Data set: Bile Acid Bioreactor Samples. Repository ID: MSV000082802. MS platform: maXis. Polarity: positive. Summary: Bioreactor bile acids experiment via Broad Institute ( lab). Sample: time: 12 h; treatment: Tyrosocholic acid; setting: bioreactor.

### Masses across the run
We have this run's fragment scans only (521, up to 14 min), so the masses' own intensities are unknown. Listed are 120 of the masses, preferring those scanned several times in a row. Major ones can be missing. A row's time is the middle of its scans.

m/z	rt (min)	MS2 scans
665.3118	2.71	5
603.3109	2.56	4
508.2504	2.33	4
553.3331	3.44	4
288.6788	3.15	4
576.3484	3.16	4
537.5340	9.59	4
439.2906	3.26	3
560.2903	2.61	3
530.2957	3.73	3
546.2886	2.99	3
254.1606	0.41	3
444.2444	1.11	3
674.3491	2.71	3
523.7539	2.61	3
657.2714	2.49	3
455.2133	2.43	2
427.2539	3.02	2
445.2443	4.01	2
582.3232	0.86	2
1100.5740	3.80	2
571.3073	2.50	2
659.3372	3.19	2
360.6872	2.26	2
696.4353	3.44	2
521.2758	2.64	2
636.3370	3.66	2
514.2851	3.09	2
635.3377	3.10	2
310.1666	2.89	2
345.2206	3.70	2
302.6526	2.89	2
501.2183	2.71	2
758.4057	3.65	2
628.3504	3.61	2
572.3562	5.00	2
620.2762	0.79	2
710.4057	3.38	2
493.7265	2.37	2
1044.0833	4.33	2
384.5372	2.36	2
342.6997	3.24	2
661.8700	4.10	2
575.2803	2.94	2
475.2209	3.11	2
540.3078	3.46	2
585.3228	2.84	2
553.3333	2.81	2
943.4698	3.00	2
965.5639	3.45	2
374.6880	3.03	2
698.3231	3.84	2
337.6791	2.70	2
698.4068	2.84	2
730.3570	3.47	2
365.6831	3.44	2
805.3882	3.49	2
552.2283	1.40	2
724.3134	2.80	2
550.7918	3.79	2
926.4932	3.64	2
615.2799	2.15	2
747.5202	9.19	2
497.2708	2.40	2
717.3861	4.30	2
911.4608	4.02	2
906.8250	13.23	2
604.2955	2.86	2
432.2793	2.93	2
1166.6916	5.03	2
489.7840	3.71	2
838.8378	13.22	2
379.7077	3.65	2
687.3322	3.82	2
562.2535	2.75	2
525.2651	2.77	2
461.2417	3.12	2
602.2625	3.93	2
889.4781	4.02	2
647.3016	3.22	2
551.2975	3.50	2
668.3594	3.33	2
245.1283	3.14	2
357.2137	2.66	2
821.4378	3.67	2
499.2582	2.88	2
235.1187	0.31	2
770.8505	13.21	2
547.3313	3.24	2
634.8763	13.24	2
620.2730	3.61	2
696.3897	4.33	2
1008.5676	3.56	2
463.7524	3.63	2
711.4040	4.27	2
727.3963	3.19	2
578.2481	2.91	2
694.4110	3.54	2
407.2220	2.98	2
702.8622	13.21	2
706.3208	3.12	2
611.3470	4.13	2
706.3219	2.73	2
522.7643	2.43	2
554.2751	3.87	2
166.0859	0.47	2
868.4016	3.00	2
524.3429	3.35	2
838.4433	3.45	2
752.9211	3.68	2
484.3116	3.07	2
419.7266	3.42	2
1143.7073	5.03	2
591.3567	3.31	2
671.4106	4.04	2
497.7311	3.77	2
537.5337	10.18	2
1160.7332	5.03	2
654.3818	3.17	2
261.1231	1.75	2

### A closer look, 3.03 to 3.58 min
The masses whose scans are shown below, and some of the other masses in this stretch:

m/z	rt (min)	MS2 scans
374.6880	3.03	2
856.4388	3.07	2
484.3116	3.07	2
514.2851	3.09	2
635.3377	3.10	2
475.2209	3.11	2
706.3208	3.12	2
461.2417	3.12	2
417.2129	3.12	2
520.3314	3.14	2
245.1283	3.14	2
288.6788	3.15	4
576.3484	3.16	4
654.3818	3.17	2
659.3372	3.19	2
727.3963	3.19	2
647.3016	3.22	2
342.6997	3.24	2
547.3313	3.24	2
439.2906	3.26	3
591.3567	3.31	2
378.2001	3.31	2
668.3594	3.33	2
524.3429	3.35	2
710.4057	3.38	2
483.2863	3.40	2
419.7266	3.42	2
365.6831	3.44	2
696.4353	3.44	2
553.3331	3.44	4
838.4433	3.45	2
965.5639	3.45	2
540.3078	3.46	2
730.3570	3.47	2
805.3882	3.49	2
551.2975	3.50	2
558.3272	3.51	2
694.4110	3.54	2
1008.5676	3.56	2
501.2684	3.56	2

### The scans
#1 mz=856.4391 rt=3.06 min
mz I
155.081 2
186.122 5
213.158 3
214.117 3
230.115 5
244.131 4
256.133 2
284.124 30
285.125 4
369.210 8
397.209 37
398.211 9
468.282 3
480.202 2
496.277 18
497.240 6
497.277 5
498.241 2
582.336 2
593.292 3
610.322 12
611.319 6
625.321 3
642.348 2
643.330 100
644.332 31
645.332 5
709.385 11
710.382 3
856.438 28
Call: Likely formula C37H61N9O14 ([M+H]+, ion C37H62N9O14+). Likely class: Carboxylic acids and derivatives.
Chance of each structure for C37H61N9O14 [M+H]+: CCC(C)C(NC(=O)C(CCC(=O)O)NC(=O)CNC(=O)C1CCCN1C(=O)C(NC(=O)C(N)CC(N)=O)C(C)C)C(=O)NC(C(=O)NC(CCC(=O)O)C(=O)O)C(C)C (in silico), p=0.07 | CC(C)CC(NC(=O)C(CCC(=O)O)NC(=O)CNC(=O)C1CCCN1C(=O)C(NC(=O)C(N)CC(N)=O)C(C)C)C(=O)NC(C(=O)NC(CCC(=O)O)C(=O)O)C(C)C (in silico), p=0.04 | not listed, p=0.89

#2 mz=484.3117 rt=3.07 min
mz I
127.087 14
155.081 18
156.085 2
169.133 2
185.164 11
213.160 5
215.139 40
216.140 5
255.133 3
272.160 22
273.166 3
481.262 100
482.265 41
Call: Likely formula C23H41N5O6 ([M+H]+, ion C23H42N5O6+). Some main peaks are unassigned, so the spectrum may be mixed.

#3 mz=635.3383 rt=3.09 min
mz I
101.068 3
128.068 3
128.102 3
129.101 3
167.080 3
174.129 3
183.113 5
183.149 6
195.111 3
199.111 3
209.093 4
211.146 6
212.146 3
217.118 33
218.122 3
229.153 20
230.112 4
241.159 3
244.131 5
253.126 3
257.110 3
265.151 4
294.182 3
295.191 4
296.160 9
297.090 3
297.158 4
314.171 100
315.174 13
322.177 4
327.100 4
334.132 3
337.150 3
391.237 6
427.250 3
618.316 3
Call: Ion formula probably C30H47N6O9+.
Peak assignments: m/z 183.113 C9H15N2O2+ | m/z 183.149 C10H19N2O+ | m/z 209.093 C10H13N2O3+ | m/z 229.153 C11H21N2O3+ | m/z 296.160 C14H22N3O4+

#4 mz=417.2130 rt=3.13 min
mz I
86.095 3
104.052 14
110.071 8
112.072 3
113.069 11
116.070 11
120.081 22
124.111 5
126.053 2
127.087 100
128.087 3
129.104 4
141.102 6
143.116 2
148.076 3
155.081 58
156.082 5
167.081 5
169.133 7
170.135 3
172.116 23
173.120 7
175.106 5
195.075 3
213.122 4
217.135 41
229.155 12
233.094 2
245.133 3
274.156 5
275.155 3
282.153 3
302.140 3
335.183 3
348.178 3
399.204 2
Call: Likely formula C21H28N4O5 ([M+H]+, ion C21H29N4O5+). Likely class: Polypeptides. This scan alone may not settle the call.
Chance of each structure for C21H28N4O5 [M+H]+: NCC(=O)N1CCCC1C(=O)NC(Cc1ccccc1)C(=O)N1CCCC1C(=O)O (in silico), p=0.16 | not listed, p=0.84
Peak assignments: m/z 110.071 C5H8N3+ | m/z 113.069 C5H9N2O+ | m/z 116.070 C5H10NO2+ | m/z 120.081 C8H10N+ | m/z 124.111 C8H14N+ | m/z 127.087 C6H11N2O+ | m/z 141.102 C7H13N2O+ | m/z 155.081 C7H11N2O2+ | m/z 167.081 C8H11N2O2+ | m/z 169.133 C9H17N2O+ | m/z 175.106 C7H15N2O3+ | m/z 217.135 C13H17N2O+ | m/z 229.155 C11H21N2O3+

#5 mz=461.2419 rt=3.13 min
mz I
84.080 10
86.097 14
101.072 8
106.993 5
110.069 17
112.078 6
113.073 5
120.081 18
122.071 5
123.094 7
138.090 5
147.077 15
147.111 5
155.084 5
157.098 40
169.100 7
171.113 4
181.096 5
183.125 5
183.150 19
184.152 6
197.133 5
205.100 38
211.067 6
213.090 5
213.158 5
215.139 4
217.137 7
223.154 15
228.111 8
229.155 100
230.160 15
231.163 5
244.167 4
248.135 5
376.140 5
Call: Likely formula C20H36N4O6S ([M+H]+, ion C20H37N4O6S+). Likely class: Carboxylic acids and derivatives. This scan alone may not settle the call.
Chance of each structure for C20H36N4O6S [M+H]+: CCC(C)C(NC(=O)C1CCCN1C(=O)C(CCSC)NC(=O)C(N)C(C)O)C(=O)O (in silico), p=0.09 | CSCCC(NC(=O)C(N)C(C)O)C(=O)N1CCCC1C(=O)NC(CC(C)C)C(=O)O (in silico), p=0.04 | not listed, p=0.87
Peak assignments: m/z 84.080 C5H10N+ | m/z 86.097 C5H12N+ | m/z 101.072 C4H9N2O+ | m/z 110.069 C5H8N3+ | m/z 120.081 C8H10N+ | m/z 122.071 C6H8N3+ | m/z 138.090 C8H12NO+ | m/z 147.077 C5H11N2O3+ | m/z 147.111 C6H15N2O2+ | m/z 157.098 C7H13N2O2+ | m/z 169.100 C13H13+ | m/z 171.113 C8H15N2O2+ | m/z 181.096 C9H13N2O2+ | m/z 183.125 C8H15N4O+ | m/z 183.150 C10H19N2O+ | m/z 197.133 C15H17+ | m/z 213.158 C11H21N2O2+ | m/z 215.139 C10H19N2O3+ | m/z 217.137 C10H21N2OS+ | m/z 228.111 C13H14N3O+ | m/z 229.155 C11H21N2O3+

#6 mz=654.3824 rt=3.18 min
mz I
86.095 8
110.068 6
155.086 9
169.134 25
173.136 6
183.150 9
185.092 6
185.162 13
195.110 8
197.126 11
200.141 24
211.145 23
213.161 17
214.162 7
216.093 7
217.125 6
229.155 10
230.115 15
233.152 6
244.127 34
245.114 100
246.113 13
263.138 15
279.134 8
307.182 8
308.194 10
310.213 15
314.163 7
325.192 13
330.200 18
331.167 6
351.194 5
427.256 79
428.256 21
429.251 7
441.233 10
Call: Ion formula probably C31H53N6O9+. What was isolated is the M+1 isotope of that ion.

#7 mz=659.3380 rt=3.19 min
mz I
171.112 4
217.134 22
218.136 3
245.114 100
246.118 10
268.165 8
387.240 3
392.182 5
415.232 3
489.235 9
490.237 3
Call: Likely CC(NC(=O)C(N)C(C)C)C(=O)N1CCCC1C(=O)NC(Cc1ccccc1)C(=O)N1CCCC1C(=O)NC(CCC(=O)O)C(=O)O or a close isomer (C32H46N6O9, [M+H]+). Likely class: Carboxylic acids and derivatives.
Peak assignments: m/z 171.112 C8H15N2O2+ | m/z 217.134 C13H17N2O+ | m/z 268.165 C13H22N3O3+

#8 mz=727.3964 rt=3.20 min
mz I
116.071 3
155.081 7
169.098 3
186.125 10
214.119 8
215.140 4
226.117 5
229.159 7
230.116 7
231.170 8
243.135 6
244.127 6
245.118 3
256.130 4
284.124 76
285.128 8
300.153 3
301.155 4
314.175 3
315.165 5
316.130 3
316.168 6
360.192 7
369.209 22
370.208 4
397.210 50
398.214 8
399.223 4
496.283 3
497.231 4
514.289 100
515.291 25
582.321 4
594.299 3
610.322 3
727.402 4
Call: Ion formula probably C32H55N8O11+.
Peak assignments: m/z 155.081 C7H11N2O2+ | m/z 214.119 C9H16N3O3+ | m/z 229.159 C16H21O+ | m/z 727.402 precursor

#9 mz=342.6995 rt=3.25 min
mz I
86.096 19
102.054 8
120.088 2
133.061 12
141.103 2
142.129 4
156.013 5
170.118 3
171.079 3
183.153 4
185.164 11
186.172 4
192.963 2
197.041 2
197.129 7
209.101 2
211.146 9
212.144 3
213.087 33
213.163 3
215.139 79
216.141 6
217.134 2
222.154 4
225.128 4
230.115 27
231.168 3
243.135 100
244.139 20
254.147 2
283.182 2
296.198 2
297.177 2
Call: Low-mass fragments fit 102.054 C4H8NO2+, 86.096 C5H12N+.

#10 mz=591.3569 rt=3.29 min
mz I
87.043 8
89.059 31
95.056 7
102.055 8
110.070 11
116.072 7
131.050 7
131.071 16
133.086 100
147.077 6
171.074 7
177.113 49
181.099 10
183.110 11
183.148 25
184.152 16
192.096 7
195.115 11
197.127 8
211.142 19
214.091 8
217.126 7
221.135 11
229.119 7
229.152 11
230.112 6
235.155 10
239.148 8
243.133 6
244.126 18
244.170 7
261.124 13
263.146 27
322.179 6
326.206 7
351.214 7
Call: [M+H]+ of C26H54O14, probably HO-PEG13-OH, OCCOCCOCCOCCOCCOCCOCCOCCOCCOCCOCCOCCOCCO. Likely class: Organooxygen compounds.
Chance of each structure for C26H54O14 [M+H]+: HO-PEG13-OH, OCCOCCOCCOCCOCCOCCOCCOCCOCCOCCOCCOCCOCCO, p=0.85 | not listed, p=0.15
Peak assignments: m/z 87.043 C4H7O2+ | m/z 89.059 C4H9O2+ (piece *CCOCCO) | m/z 131.050 C9H7O+ | m/z 131.071 C6H11O3+ | m/z 133.086 C6H13O3+ (piece *CCOCCOCCO) | m/z 177.113 C8H17O4+ (piece *CCOCCOCCOCCO) | m/z 181.099 C14H13+ | m/z 195.115 C15H15+ | m/z 235.155 C11H23O5+ | m/z 239.148 C10H23O6+ (piece *OCCOCCOCCOCCOCCO)

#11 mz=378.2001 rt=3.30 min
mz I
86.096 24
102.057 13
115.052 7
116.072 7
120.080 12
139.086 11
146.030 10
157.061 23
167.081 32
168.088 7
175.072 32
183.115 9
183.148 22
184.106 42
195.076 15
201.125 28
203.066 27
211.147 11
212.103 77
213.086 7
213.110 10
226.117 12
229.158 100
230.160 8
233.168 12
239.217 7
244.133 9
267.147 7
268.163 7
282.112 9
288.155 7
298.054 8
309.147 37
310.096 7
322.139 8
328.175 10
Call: Ion formula probably C19H28N3O5+. The call may need more than this one scan.
Chance of each structure for C19H27N3O5 [M+H]+: Tyr-Pro-Val, CC(C)C(NC(=O)C1CCCN1C(=O)C(N)Cc1ccc(O)cc1)C(=O)O, p=0.40 | not listed, p=0.60
Peak assignments: m/z 86.096 C5H12N+ | m/z 102.057 C4H8NO2+ | m/z 115.052 C4H7N2O2+ | m/z 116.072 C5H10NO2+ | m/z 120.080 C8H10N+ | m/z 139.086 C7H11N2O+ | m/z 157.061 C6H9N2O3+ | m/z 167.081 C8H11N2O2+ | m/z 168.088 C5H14NO5+ | m/z 175.072 C6H11N2O4+ | m/z 183.115 C14H15+ | m/z 183.148 C10H19N2O+ | m/z 195.076 C9H11N2O3+ | m/z 203.066 C7H11N2O5+ | m/z 211.147 C16H19+ | m/z 212.103 C9H14N3O3+ | m/z 213.086 C9H13N2O4+ | m/z 226.117 C10H16N3O3+ | m/z 229.158 C16H21O+ | m/z 244.133 C15H18NO2+ | m/z 268.163 C13H22N3O3+ | m/z 282.112 C17H16NO3+ | m/z 288.155 C12H22N3O5+ (C7H6 lost) | m/z 322.139 C15H20N3O5+ (C4H8 lost)

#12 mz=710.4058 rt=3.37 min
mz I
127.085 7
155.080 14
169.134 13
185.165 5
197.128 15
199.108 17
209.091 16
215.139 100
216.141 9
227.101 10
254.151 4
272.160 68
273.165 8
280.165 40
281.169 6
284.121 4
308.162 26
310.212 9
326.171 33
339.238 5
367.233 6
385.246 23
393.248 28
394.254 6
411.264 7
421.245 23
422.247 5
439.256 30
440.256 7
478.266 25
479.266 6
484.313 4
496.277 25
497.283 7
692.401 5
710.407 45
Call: [M+H]+ of C33H55N7O10; a weak lead is CC(C)CC(NC(=O)C(NC(=O)C1CCCN1C(=O)C(N)CCC(=O)O)C(C)C)C(=O)NCC(=O)N1CCCC1C(=O)NC(C(=O)O)C(C)C or something close to it. Likely class: Polypeptides.
Peak assignments: m/z 155.080 C7H11N2O2+ | m/z 169.134 C9H17N2O+ | m/z 185.165 C10H21N2O+ | m/z 197.128 C10H17N2O2+ | m/z 199.108 C9H15N2O3+ | m/z 209.091 C10H13N2O3+ | m/z 215.139 C10H19N2O3+ | m/z 280.165 C14H22N3O3+ | m/z 692.401 C33H54N7O9+ (H2O lost) | m/z 710.407 precursor

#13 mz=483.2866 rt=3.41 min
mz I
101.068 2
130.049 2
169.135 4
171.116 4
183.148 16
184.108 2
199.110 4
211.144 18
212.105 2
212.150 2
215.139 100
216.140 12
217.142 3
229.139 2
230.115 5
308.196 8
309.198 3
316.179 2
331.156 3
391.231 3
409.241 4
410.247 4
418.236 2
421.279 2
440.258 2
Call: Tentative formulas, best first: C28H39N2O5+, score 0.17.

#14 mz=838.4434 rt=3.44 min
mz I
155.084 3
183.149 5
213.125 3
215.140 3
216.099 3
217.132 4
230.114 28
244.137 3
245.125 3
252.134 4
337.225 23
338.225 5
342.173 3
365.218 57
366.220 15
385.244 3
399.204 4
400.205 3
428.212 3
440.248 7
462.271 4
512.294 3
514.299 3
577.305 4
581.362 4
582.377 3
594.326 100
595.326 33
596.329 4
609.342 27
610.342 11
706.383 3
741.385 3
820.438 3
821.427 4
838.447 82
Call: [M+H]+ of C41H59N9O10; a weak lead is CCC(C)C(NC(=O)C1CCCN1C(=O)CNC(=O)C1CCCN1C(=O)C(Cc1ccccc1)NC(=O)C1CCCN1)C(=O)N1CCCC1C(=O)NC(CC(N)=O)C(=O)O or something close to it. Likely class: Peptidomimetics.
Peak assignments: m/z 183.149 C10H19N2O+ | m/z 821.427 C41H57N8O10+ (NH3 lost) | m/z 838.447 precursor

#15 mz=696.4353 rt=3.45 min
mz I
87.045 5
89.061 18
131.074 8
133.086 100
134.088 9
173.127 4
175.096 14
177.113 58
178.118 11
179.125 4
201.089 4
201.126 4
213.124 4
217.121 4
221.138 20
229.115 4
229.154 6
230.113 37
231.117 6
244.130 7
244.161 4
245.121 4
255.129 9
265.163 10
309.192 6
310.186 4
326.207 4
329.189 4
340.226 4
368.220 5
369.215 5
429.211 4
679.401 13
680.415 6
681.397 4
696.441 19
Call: [M+NH4]+ of C30H62O16, probably HO-PEG15-OH, OCCOCCOCCOCCOCCOCCOCCOCCOCCOCCOCCOCCOCCOCCOCCO. Likely class: Organooxygen compounds.
Chance of each structure for C30H62O16 [M+NH4]+: HO-PEG15-OH, OCCOCCOCCOCCOCCOCCOCCOCCOCCOCCOCCOCCOCCOCCOCCO, p=0.70 | not listed, p=0.30
Peak assignments: m/z 87.045 C4H7O2+ | m/z 89.061 C4H9O2+ (piece *CCOCCO) | m/z 133.086 C6H13O3+ (piece *CCOCCOCCO) | m/z 175.096 C8H15O4+ | m/z 177.113 C8H17O4+ (piece *CCOCCOCCOCCO) | m/z 221.138 C10H21O5+ (piece *CCOCCOCCOCCOCCO) | m/z 265.163 C12H25O6+ (piece *CCOCCOCCOCCOCCOCCO) | m/z 309.192 C14H29O7+ (piece *CCOCCOCCOCCOCCOCCOCCO) | m/z 310.186 C13H28NO7+ | m/z 329.189 C24H25O+ | m/z 340.226 C22H30NO2+ | m/z 368.220 C23H30NO3+ | m/z 696.441 precursor

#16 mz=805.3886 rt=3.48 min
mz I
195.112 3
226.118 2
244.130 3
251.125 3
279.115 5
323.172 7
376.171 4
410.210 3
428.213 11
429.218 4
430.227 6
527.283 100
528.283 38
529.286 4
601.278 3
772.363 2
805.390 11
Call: Likely formula C37H56N8O10S ([M+H]+, ion C37H57N8O10S+).
Chance of each structure for C37H56N8O10S [M+H]+: CSCCC(N)C(=O)NC(Cc1ccccc1)C(=O)N1CCCC1C(=O)N1CCCC1C(=O)NC(CCC(N)=O)C(=O)NC(CO)C(=O)NC(C(=O)O)C(C)C (in silico), p=0.21 | not listed, p=0.79

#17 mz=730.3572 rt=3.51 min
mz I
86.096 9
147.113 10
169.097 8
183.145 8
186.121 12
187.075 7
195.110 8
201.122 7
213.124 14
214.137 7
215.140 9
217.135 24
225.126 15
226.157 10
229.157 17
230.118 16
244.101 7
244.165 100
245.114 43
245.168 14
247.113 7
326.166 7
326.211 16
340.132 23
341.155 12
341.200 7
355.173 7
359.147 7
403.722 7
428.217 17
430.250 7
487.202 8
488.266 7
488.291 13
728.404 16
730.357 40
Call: Likely formula C35H51N7O8S ([M+H]+, ion C35H52N7O8S+). This scan alone may not settle the call.
Chance of each structure for C35H51N7O8S [M+H]+: CSCCC(NC(=O)C1CCC(=O)N1)C(=O)N1CCCC1C(=O)NC(Cc1ccccc1)C(=O)N1CCCC1C(=O)NC(CCCCN)C(=O)O (in silico), p=0.19 | not listed, p=0.81
Peak assignments: m/z 86.096 C5H12N+ | m/z 147.113 C6H15N2O2+ | m/z 169.097 C8H13N2O2+ | m/z 213.124 C10H17N2O3+ | m/z 214.137 C10H20N3S+ | m/z 215.140 C10H19N2O3+ | m/z 244.165 C11H22N3O3+ | m/z 730.357 precursor

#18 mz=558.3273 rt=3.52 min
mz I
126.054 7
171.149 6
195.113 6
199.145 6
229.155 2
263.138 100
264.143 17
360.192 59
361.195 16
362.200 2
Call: Likely CC(C)C(N)C(=O)NC(C(=O)N1CCCC1C(=O)N1CCCC1C(=O)NC(Cc1ccccc1)C(=O)O)C(C)C or a close isomer (C29H43N5O6, [M+H]+).
Peak assignments: m/z 126.054 C6H8NO2+ | m/z 171.149 C9H19N2O+ | m/z 195.113 C10H15N2O2+ | m/z 199.145 C10H19N2O2+ | m/z 263.138 C14H19N2O3+

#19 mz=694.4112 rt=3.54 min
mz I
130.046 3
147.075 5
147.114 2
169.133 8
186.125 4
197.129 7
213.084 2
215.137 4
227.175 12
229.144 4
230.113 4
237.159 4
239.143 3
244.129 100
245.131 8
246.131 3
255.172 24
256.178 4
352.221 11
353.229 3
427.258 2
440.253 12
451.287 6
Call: Likely formula C33H55N7O9 ([M+H]+, ion C33H56N7O9+).
Peak assignments: m/z 169.133 C9H17N2O+ | m/z 186.125 C8H16N3O2+ | m/z 197.129 C10H17N2O2+ | m/z 227.175 C12H23N2O2+

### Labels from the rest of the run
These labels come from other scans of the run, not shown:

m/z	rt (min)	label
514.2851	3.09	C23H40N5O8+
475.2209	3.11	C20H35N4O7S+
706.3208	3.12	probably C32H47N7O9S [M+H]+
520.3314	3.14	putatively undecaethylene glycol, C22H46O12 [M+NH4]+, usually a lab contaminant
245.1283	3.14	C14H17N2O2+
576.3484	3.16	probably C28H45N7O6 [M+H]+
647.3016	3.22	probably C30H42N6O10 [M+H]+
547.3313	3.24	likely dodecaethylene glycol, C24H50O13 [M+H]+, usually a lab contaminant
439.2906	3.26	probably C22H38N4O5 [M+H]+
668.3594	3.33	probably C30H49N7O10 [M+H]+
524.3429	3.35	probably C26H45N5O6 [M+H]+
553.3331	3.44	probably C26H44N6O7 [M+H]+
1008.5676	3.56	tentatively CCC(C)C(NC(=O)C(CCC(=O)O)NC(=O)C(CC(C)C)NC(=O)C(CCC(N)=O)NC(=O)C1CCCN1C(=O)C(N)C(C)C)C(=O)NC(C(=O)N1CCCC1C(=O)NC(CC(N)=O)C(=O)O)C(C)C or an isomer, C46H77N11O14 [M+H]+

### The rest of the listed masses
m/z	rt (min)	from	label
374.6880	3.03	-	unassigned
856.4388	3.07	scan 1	probably C37H61N9O14 [M+H]+
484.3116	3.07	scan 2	probably C23H41N5O6 [M+H]+ (the spectrum may be mixed)
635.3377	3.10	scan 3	tentatively C30H47N6O9+
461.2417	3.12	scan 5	probably C20H36N4O6S [M+H]+
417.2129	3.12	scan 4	probably C21H28N4O5 [M+H]+
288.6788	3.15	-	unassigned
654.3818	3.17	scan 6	perhaps an isotope peak of C31H53N6O9+
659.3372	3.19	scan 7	likely CC(NC(=O)C(N)C(C)C)C(=O)N1CCCC1C(=O)NC(Cc1ccccc1)C(=O)N1CCCC1C(=O)NC(CCC(=O)O)C(=O)O or an isomer, C32H46N6O9 [M+H]+
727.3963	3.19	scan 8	tentatively C32H55N8O11+
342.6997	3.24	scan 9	unassigned
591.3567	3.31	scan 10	likely HO-PEG13-OH, C26H54O14 [M+H]+, usually a lab contaminant
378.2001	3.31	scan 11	tentatively C19H28N3O5+
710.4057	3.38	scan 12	tentatively CC(C)CC(NC(=O)C(NC(=O)C1CCCN1C(=O)C(N)CCC(=O)O)C(C)C)C(=O)NCC(=O)N1CCCC1C(=O)NC(C(=O)O)C(C)C or an isomer, C33H55N7O10 [M+H]+
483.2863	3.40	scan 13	unassigned
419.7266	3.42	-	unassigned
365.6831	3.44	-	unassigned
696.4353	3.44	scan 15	likely HO-PEG15-OH, C30H62O16 [M+NH4]+, usually a lab contaminant
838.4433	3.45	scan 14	tentatively CCC(C)C(NC(=O)C1CCCN1C(=O)CNC(=O)C1CCCN1C(=O)C(Cc1ccccc1)NC(=O)C1CCCN1)C(=O)N1CCCC1C(=O)NC(CC(N)=O)C(=O)O or an isomer, C41H59N9O10 [M+H]+
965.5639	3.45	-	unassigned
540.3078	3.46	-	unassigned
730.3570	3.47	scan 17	probably C35H51N7O8S [M+H]+
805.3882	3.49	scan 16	probably C37H56N8O10S [M+H]+
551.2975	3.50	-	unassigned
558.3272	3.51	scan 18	likely CC(C)C(N)C(=O)NC(C(=O)N1CCCC1C(=O)N1CCCC1C(=O)NC(Cc1ccccc1)C(=O)O)C(C)C or an isomer, C29H43N5O6 [M+H]+
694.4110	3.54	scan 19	probably C33H55N7O9 [M+H]+
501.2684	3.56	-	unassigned